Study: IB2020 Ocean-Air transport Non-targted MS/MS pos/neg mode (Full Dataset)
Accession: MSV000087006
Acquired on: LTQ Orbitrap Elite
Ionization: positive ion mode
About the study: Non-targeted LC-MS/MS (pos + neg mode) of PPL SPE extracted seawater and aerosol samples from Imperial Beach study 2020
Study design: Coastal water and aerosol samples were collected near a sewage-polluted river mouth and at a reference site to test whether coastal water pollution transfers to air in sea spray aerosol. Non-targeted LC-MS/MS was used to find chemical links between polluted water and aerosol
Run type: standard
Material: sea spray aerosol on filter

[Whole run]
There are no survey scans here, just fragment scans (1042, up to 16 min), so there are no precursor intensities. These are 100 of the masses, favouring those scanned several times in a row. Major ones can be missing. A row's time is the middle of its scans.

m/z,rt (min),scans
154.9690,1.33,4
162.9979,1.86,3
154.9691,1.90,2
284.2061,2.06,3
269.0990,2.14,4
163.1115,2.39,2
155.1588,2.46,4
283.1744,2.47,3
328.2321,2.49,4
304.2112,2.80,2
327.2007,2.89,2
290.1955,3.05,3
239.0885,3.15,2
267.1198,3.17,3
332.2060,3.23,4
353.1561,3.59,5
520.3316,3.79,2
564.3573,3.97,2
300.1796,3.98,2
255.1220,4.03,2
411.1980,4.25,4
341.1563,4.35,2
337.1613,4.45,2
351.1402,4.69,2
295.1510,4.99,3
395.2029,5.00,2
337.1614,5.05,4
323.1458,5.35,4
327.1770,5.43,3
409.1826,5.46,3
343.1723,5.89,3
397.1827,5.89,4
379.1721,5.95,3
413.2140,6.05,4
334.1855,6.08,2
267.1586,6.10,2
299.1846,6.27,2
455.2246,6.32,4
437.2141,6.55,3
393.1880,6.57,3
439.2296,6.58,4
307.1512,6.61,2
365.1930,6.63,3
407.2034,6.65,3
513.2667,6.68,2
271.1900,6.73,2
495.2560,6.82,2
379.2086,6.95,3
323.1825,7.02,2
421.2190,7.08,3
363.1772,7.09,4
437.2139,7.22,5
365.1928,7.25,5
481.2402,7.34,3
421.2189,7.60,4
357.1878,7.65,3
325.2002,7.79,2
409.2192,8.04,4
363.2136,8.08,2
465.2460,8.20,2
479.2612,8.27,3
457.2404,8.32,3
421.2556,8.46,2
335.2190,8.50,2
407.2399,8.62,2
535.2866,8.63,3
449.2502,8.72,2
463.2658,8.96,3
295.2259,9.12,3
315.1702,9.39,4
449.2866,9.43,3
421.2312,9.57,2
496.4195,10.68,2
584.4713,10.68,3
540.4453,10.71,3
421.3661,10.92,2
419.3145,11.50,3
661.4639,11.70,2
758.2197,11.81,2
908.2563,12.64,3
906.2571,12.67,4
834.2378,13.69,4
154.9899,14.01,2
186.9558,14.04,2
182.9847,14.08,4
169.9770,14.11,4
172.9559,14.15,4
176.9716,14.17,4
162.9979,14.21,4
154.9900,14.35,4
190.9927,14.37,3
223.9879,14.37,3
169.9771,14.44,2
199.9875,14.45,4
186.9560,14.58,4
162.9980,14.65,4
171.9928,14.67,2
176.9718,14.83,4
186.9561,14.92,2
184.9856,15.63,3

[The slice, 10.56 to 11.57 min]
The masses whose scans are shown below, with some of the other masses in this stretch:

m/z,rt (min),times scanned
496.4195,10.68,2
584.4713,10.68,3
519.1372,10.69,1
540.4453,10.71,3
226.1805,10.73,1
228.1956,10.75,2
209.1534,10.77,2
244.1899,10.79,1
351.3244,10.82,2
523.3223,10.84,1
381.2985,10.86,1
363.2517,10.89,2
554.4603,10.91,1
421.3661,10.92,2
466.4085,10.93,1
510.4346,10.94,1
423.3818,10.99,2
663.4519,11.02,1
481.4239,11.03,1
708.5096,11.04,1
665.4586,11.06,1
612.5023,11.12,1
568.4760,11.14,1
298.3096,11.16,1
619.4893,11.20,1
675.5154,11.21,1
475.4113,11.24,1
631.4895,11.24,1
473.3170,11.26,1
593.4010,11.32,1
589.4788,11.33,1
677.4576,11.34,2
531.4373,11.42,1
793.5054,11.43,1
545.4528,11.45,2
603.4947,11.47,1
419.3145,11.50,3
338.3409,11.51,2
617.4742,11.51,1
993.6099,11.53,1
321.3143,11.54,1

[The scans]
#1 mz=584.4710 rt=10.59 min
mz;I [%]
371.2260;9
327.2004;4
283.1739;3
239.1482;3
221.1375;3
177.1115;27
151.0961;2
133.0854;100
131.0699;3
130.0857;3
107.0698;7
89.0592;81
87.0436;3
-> Tentatively CCCCCCCCCCCCCCOCCOCCOCCOCCOCCOCCOCCOCCO or a related isomer (C30H62O9, [M+NH4]+). Estimated probability 0.60. Likely class: Organooxygen compounds.
Assigned peaks: 89.0592 C4H9O2+; 107.0698 C4H11O3+; 133.0854 C6H13O3+; 177.1115 C8H17O4+; 327.2004 C14H31O8+; 371.2260 C16H35O9+

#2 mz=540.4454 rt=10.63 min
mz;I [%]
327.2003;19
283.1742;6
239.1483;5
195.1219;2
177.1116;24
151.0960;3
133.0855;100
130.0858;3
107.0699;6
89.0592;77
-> Tentatively CCCCCCCCCCCCCCOCCOCCOCCOCCOCCOCCOCCO or a related isomer (C28H58O8, [M+NH4]+). Estimated probability 0.60.
Assigned peaks: 107.0699 C4H11O3+; 239.1483 C10H23O6+; 283.1742 C12H27O7+; 327.2003 C14H31O8+

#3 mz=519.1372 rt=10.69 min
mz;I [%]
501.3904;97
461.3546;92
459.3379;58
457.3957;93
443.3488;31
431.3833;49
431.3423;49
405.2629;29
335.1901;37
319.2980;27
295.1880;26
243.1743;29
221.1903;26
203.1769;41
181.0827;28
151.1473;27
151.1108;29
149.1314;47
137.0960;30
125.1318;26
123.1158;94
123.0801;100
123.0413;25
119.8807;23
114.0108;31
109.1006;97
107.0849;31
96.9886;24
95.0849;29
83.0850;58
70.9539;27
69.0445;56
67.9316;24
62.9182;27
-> Reads as siloxane background ion. This scan alone may not settle the call. Estimated probability 0.93.

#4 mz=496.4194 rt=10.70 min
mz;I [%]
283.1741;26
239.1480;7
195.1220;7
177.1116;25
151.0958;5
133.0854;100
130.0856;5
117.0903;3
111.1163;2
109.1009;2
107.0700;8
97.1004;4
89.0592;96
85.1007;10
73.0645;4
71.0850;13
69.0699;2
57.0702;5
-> Ion C26H58NO7+, likely [M+NH4]+ of C26H54O7; structure open. Estimated probability 0.89.
Assigned peaks: 57.0702 C4H9+; 71.0850 C5H11+; 85.1007 C6H13+; 107.0700 C4H11O3+; 151.0958 C6H15O4+; 195.1220 C8H19O5+; 239.1480 C10H23O6+; 283.1741 C12H27O7+

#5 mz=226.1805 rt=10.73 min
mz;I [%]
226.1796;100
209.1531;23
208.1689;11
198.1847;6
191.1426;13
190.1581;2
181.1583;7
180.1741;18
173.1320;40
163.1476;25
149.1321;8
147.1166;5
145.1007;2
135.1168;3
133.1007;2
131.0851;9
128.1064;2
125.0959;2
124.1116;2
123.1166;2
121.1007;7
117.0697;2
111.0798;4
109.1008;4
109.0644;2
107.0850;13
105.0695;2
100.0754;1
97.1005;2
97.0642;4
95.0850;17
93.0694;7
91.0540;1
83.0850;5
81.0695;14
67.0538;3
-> The ion is C13H24NO2+. Estimated probability 1.00.
Assigned peaks: 67.0538 C5H7+; 81.0695 C6H9+; 83.0850 C6H11+; 93.0694 C7H9+; 95.0850 C7H11+; 97.0642 C6H9O+; 97.1005 C7H13+; 105.0695 C8H9+; 107.0850 C8H11+; 109.0644 C7H9O+; 109.1008 C8H13+; 111.0798 C7H11O+; 117.0697 C9H9+; 121.1007 C9H13+; 124.1116 C8H14N+; 125.0959 C8H13O+; 128.1064 C7H14NO+ (loss of C6H10O); 131.0851 C10H11+; 135.1168 C10H15+ (loss of C3H9NO2); 145.1007 C11H13+; 147.1166 C11H15+; 149.1321 C11H17+ (loss of C2H7NO2); 163.1476 C12H19+ (loss of CH5NO2); 173.1320 C13H17+ (loss of 2 H2O + NH3); 180.1741 C12H22N+ (loss of CH2O2); 181.1583 C12H21O+ (loss of CH3NO); 190.1581 C13H20N+ (loss of 2 H2O); 191.1426 C13H19O+ (loss of H2O + NH3); 198.1847 C12H24NO+ (loss of CO); 208.1689 C13H22NO+ (loss of H2O); 209.1531 C13H21O2+ (loss of NH3); 226.1796 C13H24NO2+ (precursor)

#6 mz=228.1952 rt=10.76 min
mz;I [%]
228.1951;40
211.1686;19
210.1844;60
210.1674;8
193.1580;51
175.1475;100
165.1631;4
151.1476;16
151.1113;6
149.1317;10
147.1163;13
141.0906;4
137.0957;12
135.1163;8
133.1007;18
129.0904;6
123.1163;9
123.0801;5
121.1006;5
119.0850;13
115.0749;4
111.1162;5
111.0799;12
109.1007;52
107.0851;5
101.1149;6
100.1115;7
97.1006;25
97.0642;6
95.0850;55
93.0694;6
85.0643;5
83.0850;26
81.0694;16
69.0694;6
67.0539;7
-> The ion is C13H26NO2+. Estimated probability 1.00. Likely class: Fatty Acyls.
Assigned peaks: 67.0539 C5H7+; 69.0694 C5H9+; 81.0694 C6H9+; 83.0850 C6H11+; 85.0643 C5H9O+; 93.0694 C7H9+; 95.0850 C7H11+; 97.0642 C6H9O+; 97.1006 C7H13+; 100.1115 C6H14N+; 107.0851 C8H11+; 109.1007 C8H13+; 111.0799 C7H11O+; 111.1162 C8H15+; 119.0850 C9H11+; 121.1006 C9H13+; 123.1163 C9H15+; 129.0904 C7H13O2+ (loss of C6H13N); 133.1007 C10H13+; 135.1163 C10H15+; 141.0906 C8H13O2+ (loss of C5H13N); 147.1163 C11H15+; 149.1317 C11H17+; 151.1113 C10H15O+; 151.1476 C11H19+ (loss of C2H7NO2); 175.1475 C13H19+ (loss of 2 H2O + NH3); 193.1580 C13H21O+ (loss of H2O + NH3); 210.1844 C13H24NO+ (loss of H2O); 211.1686 C13H23O2+ (loss of NH3); 228.1951 C13H26NO2+ (precursor)

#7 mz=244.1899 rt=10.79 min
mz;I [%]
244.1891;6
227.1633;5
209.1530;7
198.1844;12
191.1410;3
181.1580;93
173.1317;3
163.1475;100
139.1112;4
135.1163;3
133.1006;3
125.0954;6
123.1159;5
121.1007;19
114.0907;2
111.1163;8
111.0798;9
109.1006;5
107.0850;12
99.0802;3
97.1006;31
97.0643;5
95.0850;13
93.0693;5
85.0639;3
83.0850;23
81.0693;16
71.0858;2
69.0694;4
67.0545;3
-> Level 3: related to the [M+H]+ ion of Brassylic acid, O=C(O)CCCCCCCCCCCC(=O)O, with +HN -O (-0.9840 Da). That gives C13H25NO3 ([M+H]+). The formula is firmer than the structure.
Assigned peaks: 67.0545 C5H7+; 69.0694 C5H9+; 71.0858 C5H11+; 81.0693 C6H9+; 83.0850 C6H11+; 85.0639 C5H9O+; 93.0693 C7H9+; 95.0850 C7H11+; 97.0643 C6H9O+; 97.1006 C7H13+; 107.0850 C8H11+; 109.1006 C8H13+; 111.0798 C7H11O+; 114.0907 C6H12NO+; 121.1007 C9H13+; 123.1159 C9H15+; 125.0954 C8H13O+; 135.1163 C10H15+; 139.1112 C9H15O+; 163.1475 C12H19+; 173.1317 C13H17+; 181.1580 C12H21O+ (loss of CH5NO2); 191.1410 C13H19O+ (loss of 2 H2O + NH3); 198.1844 C12H24NO+ (loss of CH2O2); 209.1530 C13H21O2+ (loss of H2O + NH3); 227.1633 C13H23O3+ (loss of NH3); 244.1891 C13H26NO3+ (precursor)

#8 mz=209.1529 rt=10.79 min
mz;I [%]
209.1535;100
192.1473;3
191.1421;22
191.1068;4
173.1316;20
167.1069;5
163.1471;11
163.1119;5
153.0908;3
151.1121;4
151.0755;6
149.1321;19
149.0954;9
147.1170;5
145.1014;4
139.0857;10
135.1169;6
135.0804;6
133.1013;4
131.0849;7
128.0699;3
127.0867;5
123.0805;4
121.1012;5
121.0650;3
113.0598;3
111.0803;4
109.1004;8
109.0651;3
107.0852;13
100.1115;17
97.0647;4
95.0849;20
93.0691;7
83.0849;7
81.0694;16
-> Ion C13H21O2+, likely [M+H]+ of C13H20O2; structure open. Estimated probability 0.72.
Assigned peaks: 81.0694 C6H9+; 83.0849 C6H11+; 93.0691 C7H9+; 95.0849 C7H11+; 97.0647 C6H9O+; 107.0852 C8H11+; 109.0651 C7H9O+; 109.1004 C8H13+; 111.0803 C7H11O+ (loss of C6H10O); 113.0598 C6H9O2+ (loss of C7H12); 121.0650 C8H9O+ (loss of C5H12O); 121.1012 C9H13+ (loss of C4H8O2); 131.0849 C10H11+; 133.1013 C10H13+ (loss of C3H8O2); 135.0804 C9H11O+ (loss of C4H10O); 135.1169 C10H15+ (loss of C3H6O2); 145.1014 C11H13+; 147.1170 C11H15+ (loss of C2H6O2); 149.0954 C10H13O+ (loss of C3H8O); 149.1321 C11H17+ (loss of C2H4O2); 151.0755 C9H11O2+ (loss of C4H10); 151.1121 C10H15O+ (loss of C3H6O); 153.0908 C9H13O2+ (loss of C4H8); 163.1119 C11H15O+ (loss of C2H6O); 163.1471 C12H19+ (loss of CH2O2); 167.1069 C10H15O2+ (loss of C3H6); 173.1316 C13H17+ (loss of 2 H2O); 191.1421 C13H19O+ (loss of H2O); 209.1535 C13H21O2+ (precursor)

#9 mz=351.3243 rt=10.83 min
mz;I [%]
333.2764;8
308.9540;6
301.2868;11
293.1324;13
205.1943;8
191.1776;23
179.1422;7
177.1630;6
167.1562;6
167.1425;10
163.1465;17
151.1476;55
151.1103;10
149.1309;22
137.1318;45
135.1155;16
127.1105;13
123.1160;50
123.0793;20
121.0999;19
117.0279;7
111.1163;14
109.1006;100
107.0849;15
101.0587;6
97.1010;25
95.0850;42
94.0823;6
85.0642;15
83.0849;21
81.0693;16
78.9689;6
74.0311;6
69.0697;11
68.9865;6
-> Ion C23H43O2+, likely [M+H]+ of C23H42O2; structure open. Estimated probability 0.75.
Assigned peaks: 69.0697 C5H9+; 81.0693 C6H9+; 83.0849 C6H11+; 85.0642 C5H9O+; 95.0850 C7H11+; 97.1010 C7H13+; 101.0587 C5H9O2+; 107.0849 C8H11+; 109.1006 C8H13+; 111.1163 C8H15+; 121.0999 C9H13+; 123.1160 C9H15+; 127.1105 C8H15O+; 135.1155 C10H15+; 137.1318 C10H17+; 149.1309 C11H17+; 151.1103 C10H15O+; 151.1476 C11H19+; 163.1465 C12H19+; 167.1425 C11H19O+; 177.1630 C13H21+; 179.1422 C12H19O+; 191.1776 C14H23+; 205.1943 C15H25+; 301.2868 C22H37+

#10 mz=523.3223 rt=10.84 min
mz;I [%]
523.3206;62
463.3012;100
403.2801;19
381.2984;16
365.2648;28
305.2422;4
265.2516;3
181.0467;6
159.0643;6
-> Ion C27H48NaO8+, likely [M+Na]+ of C27H48O8; structure open. Estimated probability 1.00.
Assigned peaks: 159.0643 C7H11O4+; 181.0467 C7H10NaO4+; 463.3012 C25H44NaO6+ (loss of C2H4O2); 523.3206 C27H48NaO8+ (precursor)

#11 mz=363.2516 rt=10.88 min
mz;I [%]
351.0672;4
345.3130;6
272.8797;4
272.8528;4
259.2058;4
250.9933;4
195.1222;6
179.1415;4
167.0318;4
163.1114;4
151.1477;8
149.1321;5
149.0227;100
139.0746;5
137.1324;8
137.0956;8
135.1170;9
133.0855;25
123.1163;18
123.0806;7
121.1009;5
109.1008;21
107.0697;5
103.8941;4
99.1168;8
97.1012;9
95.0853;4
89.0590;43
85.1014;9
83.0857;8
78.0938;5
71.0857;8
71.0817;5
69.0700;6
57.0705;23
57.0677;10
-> Ion C22H35O4+, likely [M+H]+ of C22H34O4; structure open. Estimated probability 0.89. Likely class: Benzene and substituted derivatives.
Assigned peaks: 57.0705 C4H9+; 69.0700 C5H9+; 71.0857 C5H11+; 83.0857 C6H11+; 85.1014 C6H13+; 95.0853 C7H11+; 97.1012 C7H13+; 99.1168 C7H15+; 107.0697 C4H11O3+; 109.1008 C8H13+; 121.1009 C9H13+; 123.1163 C9H15+; 135.1170 C10H15+; 137.0956 C9H13O+; 137.1324 C10H17+; 139.0746 C8H11O2+; 149.0227 C8H5O3+; 149.1321 C11H17+; 151.1477 C11H19+; 179.1415 C12H19O+; 259.2058 C18H27O+
Structure candidates for C22H34O4 [M+H]+, most likely first: Diisoheptyl phthalate, CC(C)CCCCOC(=O)c1ccccc1C(=O)OCCCCC(C)C 0.20; Diheptyl phthalate, CCCCCCCOC(=O)c1ccccc1C(=O)OCCCCCCC 0.20; bis(2,4-dimethylpentan-3-yl) benzene-1,2-dicarboxylate, CC(C)C(OC(=O)c1ccccc1C(=O)OC(C(C)C)C(C)C)C(C)C 0.05; none of these 0.55

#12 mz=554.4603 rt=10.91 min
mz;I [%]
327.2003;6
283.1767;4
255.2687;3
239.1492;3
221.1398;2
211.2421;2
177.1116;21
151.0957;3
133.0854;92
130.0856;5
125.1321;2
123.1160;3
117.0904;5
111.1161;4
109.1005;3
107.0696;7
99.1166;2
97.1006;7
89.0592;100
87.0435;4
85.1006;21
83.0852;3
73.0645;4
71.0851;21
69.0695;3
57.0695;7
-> Tentatively CCCCCCCCCCCCCCCOCCOCCOCCOCCOCCOCCOCCO or a related isomer (C29H60O8, [M+NH4]+). Estimated probability 0.63.
Assigned peaks: 57.0695 C4H9+; 71.0851 C5H11+; 73.0645 C4H9O+; 85.1006 C6H13+; 87.0435 C4H7O2+; 97.1006 C7H13+; 107.0696 C4H11O3+; 111.1161 C8H15+; 117.0904 C6H13O2+; 327.2003 C14H31O8+

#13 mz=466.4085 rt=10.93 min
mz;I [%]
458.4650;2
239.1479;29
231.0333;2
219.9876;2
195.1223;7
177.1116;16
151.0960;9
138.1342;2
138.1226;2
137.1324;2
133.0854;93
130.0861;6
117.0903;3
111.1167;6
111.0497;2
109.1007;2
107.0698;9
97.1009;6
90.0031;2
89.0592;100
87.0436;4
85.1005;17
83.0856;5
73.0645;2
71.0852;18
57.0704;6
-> Tentatively CCCCCCCCCCCCCCCOCCOCCOCCOCCOCCO or a related isomer (C25H52O6, [M+NH4]+). Estimated probability 0.51. Likely class: Organooxygen compounds.
Assigned peaks: 57.0704 C4H9+; 71.0852 C5H11+; 83.0856 C6H11+; 85.1005 C6H13+; 97.1009 C7H13+; 107.0698 C4H11O3+; 111.1167 C8H15+; 151.0960 C6H15O4+; 195.1223 C8H19O5+; 239.1479 C10H23O6+

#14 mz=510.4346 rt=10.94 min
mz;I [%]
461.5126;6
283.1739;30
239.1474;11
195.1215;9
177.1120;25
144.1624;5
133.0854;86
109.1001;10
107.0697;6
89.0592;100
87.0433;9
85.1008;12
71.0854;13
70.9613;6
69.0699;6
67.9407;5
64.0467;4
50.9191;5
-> Ion C27H60NO7+, likely [M+NH4]+ of C27H56O7; structure open. Estimated probability 0.94.
Assigned peaks: 69.0699 C5H9+; 71.0854 C5H11+; 85.1008 C6H13+; 87.0433 C4H7O2+; 107.0697 C4H11O3+; 109.1001 C8H13+; 195.1215 C8H19O5+; 239.1474 C10H23O6+; 283.1739 C12H27O7+
Structure candidates for C27H56O7 [M+NH4]+, most likely first: CCCCCCCCCCCCCCCOCCOCCOCCOCCOCCOCCO 0.50; none of these 0.50

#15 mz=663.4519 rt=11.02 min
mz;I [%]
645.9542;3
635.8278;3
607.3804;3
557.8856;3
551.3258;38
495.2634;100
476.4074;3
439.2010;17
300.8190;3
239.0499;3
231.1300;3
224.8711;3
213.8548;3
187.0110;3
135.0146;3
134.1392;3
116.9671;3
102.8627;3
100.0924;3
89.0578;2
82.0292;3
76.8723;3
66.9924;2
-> Ion C42H64O4P+, likely [M+H]+ of C42H63O4P; structure open. This scan alone may not settle the call. Estimated probability 0.88.
Assigned peaks: 439.2010 C26H32O4P+; 495.2634 C30H40O4P+; 551.3258 C34H48O4P+
Structure candidates for C42H63O4P [M+H]+, most likely first: Tris(2,4-di-tert-butylphenyl)phosphate, CC(C)(C)c1ccc(OP(=O)(Oc2ccc(C(C)(C)C)cc2C(C)(C)C)Oc2ccc(C(C)(C)C)cc2C(C)(C)C)c(C(C)(C)C)c1 0.27; tris(2,5-ditert-butylphenyl) phosphate, CC(C)(C)c1ccc(C(C)(C)C)c(OP(=O)(Oc2cc(C(C)(C)C)ccc2C(C)(C)C)Oc2cc(C(C)(C)C)ccc2C(C)(C)C)c1 0.03; none of these 0.70

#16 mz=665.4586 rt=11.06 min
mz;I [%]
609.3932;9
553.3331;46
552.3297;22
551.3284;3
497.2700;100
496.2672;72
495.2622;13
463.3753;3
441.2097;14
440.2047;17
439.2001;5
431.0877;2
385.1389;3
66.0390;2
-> Best ion formula, uncertain: C42H64O4P+. The selected precursor is its M+2 isotope peak.

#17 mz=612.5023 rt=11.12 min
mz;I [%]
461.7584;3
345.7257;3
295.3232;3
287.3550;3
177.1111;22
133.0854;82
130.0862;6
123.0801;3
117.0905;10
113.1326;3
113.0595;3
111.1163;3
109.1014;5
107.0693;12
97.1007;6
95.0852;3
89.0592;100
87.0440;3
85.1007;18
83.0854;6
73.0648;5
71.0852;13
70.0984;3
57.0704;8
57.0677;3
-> Tentatively CCCCCCCCCCCCCCCCOCCOCCOCCOCCOCCOCCOCCOCCO or a related isomer (C32H66O9, [M+NH4]+). Estimated probability 0.69. Likely class: Organooxygen compounds.
Assigned peaks: 57.0704 C4H9+; 71.0852 C5H11+; 73.0648 C4H9O+; 83.0854 C6H11+; 85.1007 C6H13+; 97.1007 C7H13+; 107.0693 C4H11O3+; 109.1014 C8H13+; 117.0905 C6H13O2+

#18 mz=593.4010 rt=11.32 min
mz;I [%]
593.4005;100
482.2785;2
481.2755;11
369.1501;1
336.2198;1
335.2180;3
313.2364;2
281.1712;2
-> Ion C32H58NaO8+, likely [M+Na]+ of C32H58O8; structure open. Estimated probability 0.98. Likely class: Fatty Acyls.
Assigned peaks: 281.1712 C14H26NaO4+; 313.2364 C18H33O4+; 369.1501 C16H26NaO8+; 481.2755 C24H42NaO8+; 593.4005 C32H58NaO8+ (precursor)

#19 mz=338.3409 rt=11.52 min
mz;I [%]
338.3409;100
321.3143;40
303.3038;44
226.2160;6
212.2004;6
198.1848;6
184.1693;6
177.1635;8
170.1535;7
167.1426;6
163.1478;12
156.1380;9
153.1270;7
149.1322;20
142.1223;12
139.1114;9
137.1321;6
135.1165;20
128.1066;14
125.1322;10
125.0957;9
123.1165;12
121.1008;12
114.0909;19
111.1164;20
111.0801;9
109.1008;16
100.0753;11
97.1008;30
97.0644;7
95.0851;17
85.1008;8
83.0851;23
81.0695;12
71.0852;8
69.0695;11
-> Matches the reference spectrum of FA 22:1 amide: C22H43NO, ion [M+H]+. Compound class: fatty acid amide.
Assigned peaks: 81.0695 C6H9+; 83.0851 C6H11+; 85.1008 C6H13+; 95.0851 C7H11+; 97.0644 C6H9O+; 97.1008 C7H13+; 100.0753 C5H10NO+; 109.1008 C8H13+; 111.0801 C7H11O+; 111.1164 C8H15+; 114.0909 C6H12NO+; 121.1008 C9H13+; 123.1165 C9H15+; 125.0957 C8H13O+; 125.1322 C9H17+; 128.1066 C7H14NO+; 135.1165 C10H15+; 137.1321 C10H17+; 139.1114 C9H15O+; 142.1223 C8H16NO+; 149.1322 C11H17+; 153.1270 C10H17O+; 156.1380 C9H18NO+; 163.1478 C12H19+; 170.1535 C10H20NO+; 177.1635 C13H21+; 184.1693 C11H22NO+; 198.1848 C12H24NO+; 212.2004 C13H26NO+; 226.2160 C14H28NO+; 303.3038 C22H39+ (loss of H2O + NH3); 321.3143 C22H41O+ (loss of NH3); 338.3409 C22H44NO+ (precursor)

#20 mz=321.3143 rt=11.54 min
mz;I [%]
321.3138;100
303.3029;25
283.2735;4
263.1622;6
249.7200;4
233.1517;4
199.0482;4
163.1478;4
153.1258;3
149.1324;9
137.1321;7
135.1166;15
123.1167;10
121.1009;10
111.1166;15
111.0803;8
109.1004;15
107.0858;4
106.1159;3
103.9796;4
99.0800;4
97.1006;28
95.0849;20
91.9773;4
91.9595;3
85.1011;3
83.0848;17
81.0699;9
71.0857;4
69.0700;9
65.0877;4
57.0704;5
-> Comes out with scan 19, and the two masses fit one molecule, C22H43NO, as [M+H]+ there and [M+H-NH3]+ here. That would make the ion C22H41O+.
Assigned peaks: 57.0704 C4H9+; 69.0700 C5H9+; 71.0857 C5H11+; 81.0699 C6H9+; 83.0848 C6H11+; 85.1011 C6H13+; 95.0849 C7H11+; 97.1006 C7H13+; 99.0800 C6H11O+; 107.0858 C8H11+; 109.1004 C8H13+; 111.0803 C7H11O+; 111.1166 C8H15+; 121.1009 C9H13+; 123.1167 C9H15+; 135.1166 C10H15+; 137.1321 C10H17+; 149.1324 C11H17+; 153.1258 C10H17O+; 163.1478 C12H19+; 303.3029 C22H39+ (loss of H2O); 321.3138 C22H41O+ (precursor)

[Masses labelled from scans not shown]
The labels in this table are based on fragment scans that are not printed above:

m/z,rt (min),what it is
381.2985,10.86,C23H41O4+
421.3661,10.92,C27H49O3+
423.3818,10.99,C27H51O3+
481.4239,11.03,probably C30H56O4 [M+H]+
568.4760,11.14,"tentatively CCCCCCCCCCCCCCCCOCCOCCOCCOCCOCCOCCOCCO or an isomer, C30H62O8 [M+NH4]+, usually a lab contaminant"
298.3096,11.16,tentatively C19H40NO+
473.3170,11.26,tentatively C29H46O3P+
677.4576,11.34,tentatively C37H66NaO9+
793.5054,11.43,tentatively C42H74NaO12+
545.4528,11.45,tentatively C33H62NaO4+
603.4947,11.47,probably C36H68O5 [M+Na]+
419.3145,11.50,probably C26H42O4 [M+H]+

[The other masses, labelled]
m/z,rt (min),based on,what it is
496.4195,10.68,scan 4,probably C26H54O7 [M+NH4]+
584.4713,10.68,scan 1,"tentatively CCCCCCCCCCCCCCOCCOCCOCCOCCOCCOCCOCCOCCO or an isomer, C30H62O9 [M+NH4]+, usually a lab contaminant"
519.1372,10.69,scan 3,probably a siloxane background ion
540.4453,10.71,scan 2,"tentatively CCCCCCCCCCCCCCOCCOCCOCCOCCOCCOCCOCCO or an isomer, C28H58O8 [M+NH4]+, usually a lab contaminant"
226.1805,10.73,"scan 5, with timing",probably [M+NH4]+ of the molecule that gives 209.1534 (C13H20O2)
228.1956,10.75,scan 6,C13H26NO2+
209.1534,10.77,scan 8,probably C13H20O2 [M+H]+
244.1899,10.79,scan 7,probably C13H25NO3 [M+H]+
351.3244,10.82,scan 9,probably C23H42O2 [M+H]+
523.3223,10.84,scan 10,probably C27H48O8 [M+Na]+
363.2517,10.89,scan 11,probably C22H34O4 [M+H]+
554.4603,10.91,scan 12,"tentatively CCCCCCCCCCCCCCCOCCOCCOCCOCCOCCOCCOCCO or an isomer, C29H60O8 [M+NH4]+, usually a lab contaminant"
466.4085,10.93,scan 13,"tentatively CCCCCCCCCCCCCCCOCCOCCOCCOCCOCCO or an isomer, C25H52O6 [M+NH4]+, usually a lab contaminant"
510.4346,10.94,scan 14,probably C27H56O7 [M+NH4]+
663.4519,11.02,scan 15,probably C42H63O4P [M+H]+
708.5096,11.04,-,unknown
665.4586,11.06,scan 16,perhaps an isotope peak of C42H64O4P+
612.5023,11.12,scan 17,"tentatively CCCCCCCCCCCCCCCCOCCOCCOCCOCCOCCOCCOCCOCCO or an isomer, C32H66O9 [M+NH4]+, usually a lab contaminant"
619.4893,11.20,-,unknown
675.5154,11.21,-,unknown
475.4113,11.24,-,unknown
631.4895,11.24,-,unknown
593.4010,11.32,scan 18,probably C32H58O8 [M+Na]+
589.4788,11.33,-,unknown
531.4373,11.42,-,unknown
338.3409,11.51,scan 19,"putatively FA 22:1 amide, C22H43NO [M+H]+, usually a lab contaminant"
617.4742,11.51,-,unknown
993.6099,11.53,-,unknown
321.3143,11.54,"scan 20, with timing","probably [M+H-NH3]+ of the molecule that gives 338.3409 (putatively FA 22:1 amide), usually a lab contaminant"

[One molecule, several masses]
- At 10.77 min, 2 masses probably come from one molecule, C13H20O2: 209.1534 [M+H]+ and 226.1805 [M+NH4]+.
- At 11.51 min, 2 masses probably come from one molecule, putatively FA 22:1 amide (C22H43NO), usually a lab contaminant: 338.3409 [M+H]+ and 321.3143 [M+H-NH3]+.